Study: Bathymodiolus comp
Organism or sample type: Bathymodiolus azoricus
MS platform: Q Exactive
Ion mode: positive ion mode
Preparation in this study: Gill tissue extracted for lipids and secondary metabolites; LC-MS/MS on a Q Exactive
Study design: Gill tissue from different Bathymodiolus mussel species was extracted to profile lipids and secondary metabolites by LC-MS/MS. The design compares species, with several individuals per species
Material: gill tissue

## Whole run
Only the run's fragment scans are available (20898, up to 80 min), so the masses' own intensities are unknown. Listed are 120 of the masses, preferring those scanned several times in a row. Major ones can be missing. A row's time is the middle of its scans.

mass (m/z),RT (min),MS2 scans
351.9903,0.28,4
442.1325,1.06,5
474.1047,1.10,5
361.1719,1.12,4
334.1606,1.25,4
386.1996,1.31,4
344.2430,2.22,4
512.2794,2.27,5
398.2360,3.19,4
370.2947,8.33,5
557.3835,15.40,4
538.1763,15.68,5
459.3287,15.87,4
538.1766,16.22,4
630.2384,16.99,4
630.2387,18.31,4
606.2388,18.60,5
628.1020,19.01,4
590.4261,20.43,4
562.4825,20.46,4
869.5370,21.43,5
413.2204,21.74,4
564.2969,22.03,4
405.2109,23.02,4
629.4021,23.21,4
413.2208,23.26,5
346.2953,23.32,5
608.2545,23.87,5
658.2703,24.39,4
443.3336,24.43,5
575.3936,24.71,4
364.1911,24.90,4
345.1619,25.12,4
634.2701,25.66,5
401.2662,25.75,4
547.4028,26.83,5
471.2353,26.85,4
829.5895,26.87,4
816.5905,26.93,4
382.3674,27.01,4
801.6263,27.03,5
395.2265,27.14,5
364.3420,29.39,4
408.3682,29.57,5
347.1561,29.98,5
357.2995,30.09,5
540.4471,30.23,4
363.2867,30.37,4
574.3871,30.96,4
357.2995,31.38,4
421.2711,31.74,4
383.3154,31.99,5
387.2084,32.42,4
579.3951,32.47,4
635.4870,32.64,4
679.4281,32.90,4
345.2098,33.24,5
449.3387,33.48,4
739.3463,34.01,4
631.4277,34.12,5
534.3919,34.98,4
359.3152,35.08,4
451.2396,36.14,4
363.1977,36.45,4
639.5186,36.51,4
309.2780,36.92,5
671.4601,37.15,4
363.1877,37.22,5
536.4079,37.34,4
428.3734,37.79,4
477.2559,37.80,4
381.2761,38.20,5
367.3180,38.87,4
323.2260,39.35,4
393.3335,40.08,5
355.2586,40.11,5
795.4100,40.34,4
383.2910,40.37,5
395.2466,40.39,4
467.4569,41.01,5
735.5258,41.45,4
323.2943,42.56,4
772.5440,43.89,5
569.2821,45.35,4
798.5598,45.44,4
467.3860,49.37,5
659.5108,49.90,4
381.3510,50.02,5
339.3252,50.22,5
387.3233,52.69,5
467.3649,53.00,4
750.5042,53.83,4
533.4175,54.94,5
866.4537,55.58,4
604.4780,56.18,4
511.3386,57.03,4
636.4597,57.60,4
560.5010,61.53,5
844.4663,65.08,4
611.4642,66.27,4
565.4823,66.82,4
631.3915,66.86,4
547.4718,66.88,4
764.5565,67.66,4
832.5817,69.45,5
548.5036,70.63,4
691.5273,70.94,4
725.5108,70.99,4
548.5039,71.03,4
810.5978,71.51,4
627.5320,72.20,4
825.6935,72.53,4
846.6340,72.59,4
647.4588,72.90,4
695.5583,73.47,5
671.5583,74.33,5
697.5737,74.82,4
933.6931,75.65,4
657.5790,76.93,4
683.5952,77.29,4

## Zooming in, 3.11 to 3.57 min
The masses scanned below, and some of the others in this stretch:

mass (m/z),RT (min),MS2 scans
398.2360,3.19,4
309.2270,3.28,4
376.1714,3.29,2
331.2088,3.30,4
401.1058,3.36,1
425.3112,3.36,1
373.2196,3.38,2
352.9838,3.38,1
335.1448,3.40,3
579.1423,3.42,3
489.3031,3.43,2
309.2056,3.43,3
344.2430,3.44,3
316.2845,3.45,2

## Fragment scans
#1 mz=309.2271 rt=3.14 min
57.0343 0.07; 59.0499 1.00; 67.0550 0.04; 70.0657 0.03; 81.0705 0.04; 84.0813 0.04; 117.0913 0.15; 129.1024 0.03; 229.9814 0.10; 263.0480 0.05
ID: Likely formula C15H32O6 ([M+H]+, ion C15H33O6+). (p = 0.94). Likely class: Organooxygen compounds.
Ranked candidates for C15H32O6 [M+H]+:
  PPG (5), CC(O)COC(C)COC(C)COC(C)COC(C)CO: 28%
  CC(O)COCC(C)OC(C)COCC(C)OC(C)CO: 8%
  CC(O)COC(C)COCC(C)OCC(C)OCC(C)O: 4%
  OCCCOCCCOCCCOCCCOCCCO: 3%
  other: 57%
Peaks:
  117.0913 C6H13O2+
  81.0705 C6H9+
  59.0499 C3H7O+
  57.0343 C3H5O+

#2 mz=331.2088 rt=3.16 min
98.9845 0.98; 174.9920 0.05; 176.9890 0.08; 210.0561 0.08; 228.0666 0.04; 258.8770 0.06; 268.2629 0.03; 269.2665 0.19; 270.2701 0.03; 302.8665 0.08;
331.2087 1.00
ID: Likely formula C15H32O6 ([M+Na]+, ion C15H32NaO6+). This ion alone may not settle the call. (p = 0.93)

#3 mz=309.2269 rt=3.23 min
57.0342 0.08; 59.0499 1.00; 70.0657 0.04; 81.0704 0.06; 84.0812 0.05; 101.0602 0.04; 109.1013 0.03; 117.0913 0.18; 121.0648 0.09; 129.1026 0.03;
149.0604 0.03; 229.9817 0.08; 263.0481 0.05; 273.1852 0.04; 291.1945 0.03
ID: Likely formula C15H32O6 ([M+H]+, ion C15H33O6+). (p = 0.94). Likely class: Organooxygen compounds.
Peaks:
  121.0648 C8H9O+
  117.0913 C6H13O2+
  81.0704 C6H9+
  59.0499 C3H7O+
  57.0342 C3H5O+

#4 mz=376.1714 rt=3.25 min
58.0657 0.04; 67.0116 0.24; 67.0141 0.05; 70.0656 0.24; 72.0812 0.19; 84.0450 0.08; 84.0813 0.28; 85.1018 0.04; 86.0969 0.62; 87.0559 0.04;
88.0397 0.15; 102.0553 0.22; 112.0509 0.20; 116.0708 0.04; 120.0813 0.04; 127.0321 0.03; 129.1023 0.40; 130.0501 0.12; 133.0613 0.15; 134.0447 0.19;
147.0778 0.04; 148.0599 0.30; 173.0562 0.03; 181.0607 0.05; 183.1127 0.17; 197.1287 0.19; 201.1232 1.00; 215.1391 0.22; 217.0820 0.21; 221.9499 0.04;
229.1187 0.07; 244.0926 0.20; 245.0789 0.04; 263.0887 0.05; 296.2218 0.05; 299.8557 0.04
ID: Likely formula C15H25N3O8 ([M+H]+, ion C15H26N3O8+). (p = 0.97).
Peaks:
  263.0887 C9H15N2O7+
  244.0926 C9H14N3O5+
  229.1187 C10H17N2O4+
  217.0820 C8H13N2O5+
  215.1391 C10H19N2O3+
  201.1232 C9H17N2O3+
  197.1287 C10H17N2O2+
  183.1127 C9H15N2O2+
  181.0607 C8H9N2O3+
  148.0599 C5H10NO4+
  134.0447 C4H8NO4+
  133.0613 C4H9N2O3+
  130.0501 C5H8NO3+
  129.1023 C6H13N2O+
  120.0813 C8H10N+
  112.0509 C4H6N3O+
  102.0553 C4H8NO2+
  88.0397 C3H6NO2+
  87.0559 C3H7N2O+
  86.0969 C5H12N+
  85.1018 C6H13+
  84.0813 C5H10N+
  84.0450 C4H6NO+
  72.0812 C4H10N+
  70.0656 C4H8N+

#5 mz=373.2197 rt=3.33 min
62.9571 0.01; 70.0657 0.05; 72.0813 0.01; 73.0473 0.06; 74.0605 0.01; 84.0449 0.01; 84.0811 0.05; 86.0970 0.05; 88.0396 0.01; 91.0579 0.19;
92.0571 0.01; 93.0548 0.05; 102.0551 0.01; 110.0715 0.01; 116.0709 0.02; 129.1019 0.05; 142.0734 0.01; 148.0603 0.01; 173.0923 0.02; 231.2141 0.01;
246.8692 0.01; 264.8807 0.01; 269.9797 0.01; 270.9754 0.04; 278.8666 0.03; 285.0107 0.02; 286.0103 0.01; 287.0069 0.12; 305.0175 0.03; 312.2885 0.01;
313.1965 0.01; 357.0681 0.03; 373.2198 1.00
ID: By mass alone: 173.0923 C7H13N2O3+, 116.0709 C5H10NO2+, 102.0551 C4H8NO2+, 93.0548 C3H9O3+, 86.0970 C5H12N+, 84.0811 C5H10N+, 84.0449 C4H6NO+, 72.0813 C4H10N+, 70.0657 C4H8N+. Often a marker: 86.0970 (leucine or isoleucine immonium), 84.0811 (lysine or pipecolate immonium), 70.0657 (proline immonium); isomers are possible. No formula scored well. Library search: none.

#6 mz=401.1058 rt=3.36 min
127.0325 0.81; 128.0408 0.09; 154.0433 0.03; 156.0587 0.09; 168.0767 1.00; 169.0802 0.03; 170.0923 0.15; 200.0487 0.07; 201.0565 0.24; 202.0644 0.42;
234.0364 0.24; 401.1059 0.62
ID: Likely formula C14H20N6O4S2 ([M+H]+, ion C14H21N6O4S2+). (p = 0.95).
Ranked candidates for C14H20N6O4S2 [M+H]+:
  ovothiol A disulfide, Cn1cnc(SSc2ncn(C)c2CC(N)C(=O)O)c1CC(N)C(=O)O: 44%
  Cn1cnc(CC(N)C(=O)O)c1SSc1c(CC(N)C(=O)O)ncn1C: 14%
  other: 42%
Peaks:
  401.1059 precursor
  234.0364 C7H12N3O2S2+
  202.0644 C7H12N3O2S+
  200.0487 C7H10N3O2S+
  170.0923 C7H12N3O2+
  168.0767 C7H10N3O2+
  156.0587 C6H10N3S+
  127.0325 C5H7N2S+

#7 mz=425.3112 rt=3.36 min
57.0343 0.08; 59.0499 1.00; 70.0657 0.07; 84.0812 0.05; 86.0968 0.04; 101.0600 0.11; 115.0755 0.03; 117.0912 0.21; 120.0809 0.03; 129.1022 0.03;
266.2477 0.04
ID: [M+H]+ of C21H44O8. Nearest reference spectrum PPG (7), CC(O)COC(C)COC(C)COC(C)COC(C)COC(C)COC(C)CO; the fit is partial, so an isomer is as likely.
Peaks:
  117.0912 C6H13O2+
  115.0755 C6H11O2+
  59.0499 C3H7O+
  57.0343 C3H5O+

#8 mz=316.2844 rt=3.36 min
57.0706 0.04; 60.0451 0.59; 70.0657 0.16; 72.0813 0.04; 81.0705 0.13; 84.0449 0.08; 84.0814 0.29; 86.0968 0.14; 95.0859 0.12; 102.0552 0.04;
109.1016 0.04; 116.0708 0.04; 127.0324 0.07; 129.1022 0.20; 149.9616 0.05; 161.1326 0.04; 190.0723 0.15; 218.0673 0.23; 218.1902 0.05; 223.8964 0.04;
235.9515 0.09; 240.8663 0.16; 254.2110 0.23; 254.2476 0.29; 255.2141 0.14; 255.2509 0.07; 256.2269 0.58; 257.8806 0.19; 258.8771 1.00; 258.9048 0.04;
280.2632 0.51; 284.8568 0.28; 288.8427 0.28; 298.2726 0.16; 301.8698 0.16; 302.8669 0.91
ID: Likely formula C18H37NO3 ([M+H]+, ion C18H38NO3+).

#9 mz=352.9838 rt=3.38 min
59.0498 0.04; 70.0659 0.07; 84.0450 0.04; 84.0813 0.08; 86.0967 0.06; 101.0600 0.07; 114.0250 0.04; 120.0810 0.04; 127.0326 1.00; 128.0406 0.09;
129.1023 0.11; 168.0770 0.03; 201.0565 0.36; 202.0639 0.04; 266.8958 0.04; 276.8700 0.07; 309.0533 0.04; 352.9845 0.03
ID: By mass alone: 129.1023 C6H13N2O+, 101.0600 C5H9O2+, 86.0967 C5H12N+, 84.0813 C5H10N+, 70.0659 C4H8N+. No formula scored well. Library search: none.

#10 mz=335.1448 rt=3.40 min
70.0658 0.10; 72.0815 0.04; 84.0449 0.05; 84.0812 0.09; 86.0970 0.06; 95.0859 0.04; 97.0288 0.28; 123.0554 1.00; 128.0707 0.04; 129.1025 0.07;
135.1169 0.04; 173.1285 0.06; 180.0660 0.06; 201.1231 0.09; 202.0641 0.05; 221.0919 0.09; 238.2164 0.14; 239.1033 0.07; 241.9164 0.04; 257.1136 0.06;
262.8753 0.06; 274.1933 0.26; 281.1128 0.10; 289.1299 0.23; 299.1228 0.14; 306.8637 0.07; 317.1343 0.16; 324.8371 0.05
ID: Ion formula probably C13H23N2O8+. (p = 0.68).
Ranked candidates for C13H22N2O8 [M+H]+:
  5,7-Di-N-acetyl-legionaminic acid, CC(=O)NC(C(C)O)C1OC(O)(C(=O)O)CC(O)C1NC(C)=O: 18%
  5,7-diacetamido-4,6,8-trihydroxy-2-oxononanoic acid, CC(=O)NC(C(C)O)C(O)C(NC(C)=O)C(O)CC(=O)C(=O)O: 6%
  other: 76%
Peaks:
  317.1343 C13H21N2O7+ (H2O lost)
  281.1128 C13H17N2O5+ (3 H2O lost)
  257.1136 C11H17N2O5+ (C2H6O3 lost)
  239.1033 C11H15N2O4+
  221.0919 C11H13N2O3+
  201.1231 C9H17N2O3+
  180.0660 C9H10NO3+
  173.1285 C8H17N2O2+
  135.1169 C10H15+
  129.1025 C6H13N2O+
  123.0554 C6H7N2O+
  97.0288 C5H5O2+
  95.0859 C7H11+
  86.0970 C5H12N+
  84.0812 C5H10N+
  84.0449 C4H6NO+
  72.0815 C4H10N+
  70.0658 C4H8N+

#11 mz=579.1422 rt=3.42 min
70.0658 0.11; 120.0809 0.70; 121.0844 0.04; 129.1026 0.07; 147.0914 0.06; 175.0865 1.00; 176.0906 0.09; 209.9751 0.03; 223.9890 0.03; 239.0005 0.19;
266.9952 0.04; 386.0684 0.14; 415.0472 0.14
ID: By mass alone: 147.0914 C9H11N2+, 129.1026 C6H13N2O+, 120.0809 C8H10N+, 70.0658 C4H8N+. Often a marker: 120.0809 (phenylalanine immonium); isomers are possible. No formula scored well. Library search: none.

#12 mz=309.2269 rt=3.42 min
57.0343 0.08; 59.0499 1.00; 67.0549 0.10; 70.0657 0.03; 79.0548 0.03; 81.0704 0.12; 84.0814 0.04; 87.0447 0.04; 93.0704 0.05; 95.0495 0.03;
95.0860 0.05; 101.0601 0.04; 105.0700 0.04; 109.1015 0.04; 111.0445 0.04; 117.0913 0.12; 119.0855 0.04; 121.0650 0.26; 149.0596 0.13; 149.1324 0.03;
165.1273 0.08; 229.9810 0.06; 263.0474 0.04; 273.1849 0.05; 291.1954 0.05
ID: Likely formula C15H32O6 ([M+H]+, ion C15H33O6+). (p = 0.97). Likely class: Organooxygen compounds.
Peaks:
  165.1273 C11H17O+
  121.0650 C8H9O+
  117.0913 C6H13O2+
  111.0445 C6H7O2+
  109.1015 C8H13+
  95.0860 C7H11+
  93.0704 C7H9+
  81.0704 C6H9+
  67.0549 C5H7+
  59.0499 C3H7O+
  57.0343 C3H5O+

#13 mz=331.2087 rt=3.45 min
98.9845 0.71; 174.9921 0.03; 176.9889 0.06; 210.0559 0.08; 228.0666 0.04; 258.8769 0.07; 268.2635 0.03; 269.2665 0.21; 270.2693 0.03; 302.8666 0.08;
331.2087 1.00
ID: Likely formula C15H32O6 ([M+Na]+, ion C15H32NaO6+). This ion alone may not settle the call. (p = 0.91)

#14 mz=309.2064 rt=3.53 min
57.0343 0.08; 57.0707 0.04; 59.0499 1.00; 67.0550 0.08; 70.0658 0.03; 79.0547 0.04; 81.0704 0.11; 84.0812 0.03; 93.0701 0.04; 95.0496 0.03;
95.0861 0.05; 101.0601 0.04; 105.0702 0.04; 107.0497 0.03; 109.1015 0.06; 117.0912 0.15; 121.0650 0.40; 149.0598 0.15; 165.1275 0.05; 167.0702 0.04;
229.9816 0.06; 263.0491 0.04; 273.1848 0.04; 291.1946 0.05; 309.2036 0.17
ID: Formula only (level 4): ion C18H29O4+; adduct uncertain.
Peaks:
  309.2036 precursor
  167.0702 C9H11O3+
  165.1275 C11H17O+
  149.0598 C9H9O2+
  121.0650 C8H9O+
  117.0912 C6H13O2+
  109.1015 C8H13+
  101.0601 C5H9O2+
  95.0861 C7H11+
  93.0701 C7H9+
  81.0704 C6H9+
  67.0550 C5H7+
  59.0499 C3H7O+
  57.0343 C3H5O+

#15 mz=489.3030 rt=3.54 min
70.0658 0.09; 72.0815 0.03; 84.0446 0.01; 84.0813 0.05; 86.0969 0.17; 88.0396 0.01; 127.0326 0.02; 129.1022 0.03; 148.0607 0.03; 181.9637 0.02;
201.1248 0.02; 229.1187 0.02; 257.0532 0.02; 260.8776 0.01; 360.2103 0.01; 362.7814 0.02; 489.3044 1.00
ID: By mass alone: 88.0396 C3H6NO2+, 86.0969 C5H12N+, 84.0813 C5H10N+, 84.0446 C4H6NO+, 72.0815 C4H10N+, 70.0658 C4H8N+. Often a marker: 86.0969 (leucine or isoleucine immonium), 84.0813 (lysine or pipecolate immonium), 70.0658 (proline immonium); isomers are possible. No formula scored well. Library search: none.

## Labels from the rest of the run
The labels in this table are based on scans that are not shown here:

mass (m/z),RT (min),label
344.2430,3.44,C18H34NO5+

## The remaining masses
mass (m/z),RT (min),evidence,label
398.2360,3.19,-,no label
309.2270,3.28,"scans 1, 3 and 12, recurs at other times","probably C15H32O6 [M+H]+ (perhaps background, or a peak's tail)"
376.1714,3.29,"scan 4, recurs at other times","probably C15H25N3O8 [M+H]+ (perhaps background, or a peak's tail)"
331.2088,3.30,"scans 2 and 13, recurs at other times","probably C15H32O6 [M+Na]+ (perhaps background, or a peak's tail)"
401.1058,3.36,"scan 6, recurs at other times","probably C14H20N6O4S2 [M+H]+ (perhaps background, or a peak's tail)"
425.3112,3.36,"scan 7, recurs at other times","tentatively PPG (7) or an isomer, C21H44O8 [M+H]+, usually a lab contaminant (perhaps background, or a peak's tail)"
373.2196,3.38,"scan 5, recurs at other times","no label (perhaps background, or a peak's tail)"
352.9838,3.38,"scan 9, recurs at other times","no label (perhaps background, or a peak's tail)"
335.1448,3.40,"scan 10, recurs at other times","tentatively C13H23N2O8+ (perhaps background, or a peak's tail)"
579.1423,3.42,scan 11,no label
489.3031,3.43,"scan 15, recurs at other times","no label (perhaps background, or a peak's tail)"
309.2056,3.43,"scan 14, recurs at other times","C18H29O4+ (perhaps background, or a peak's tail)"
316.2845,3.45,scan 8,probably C18H37NO3 [M+H]+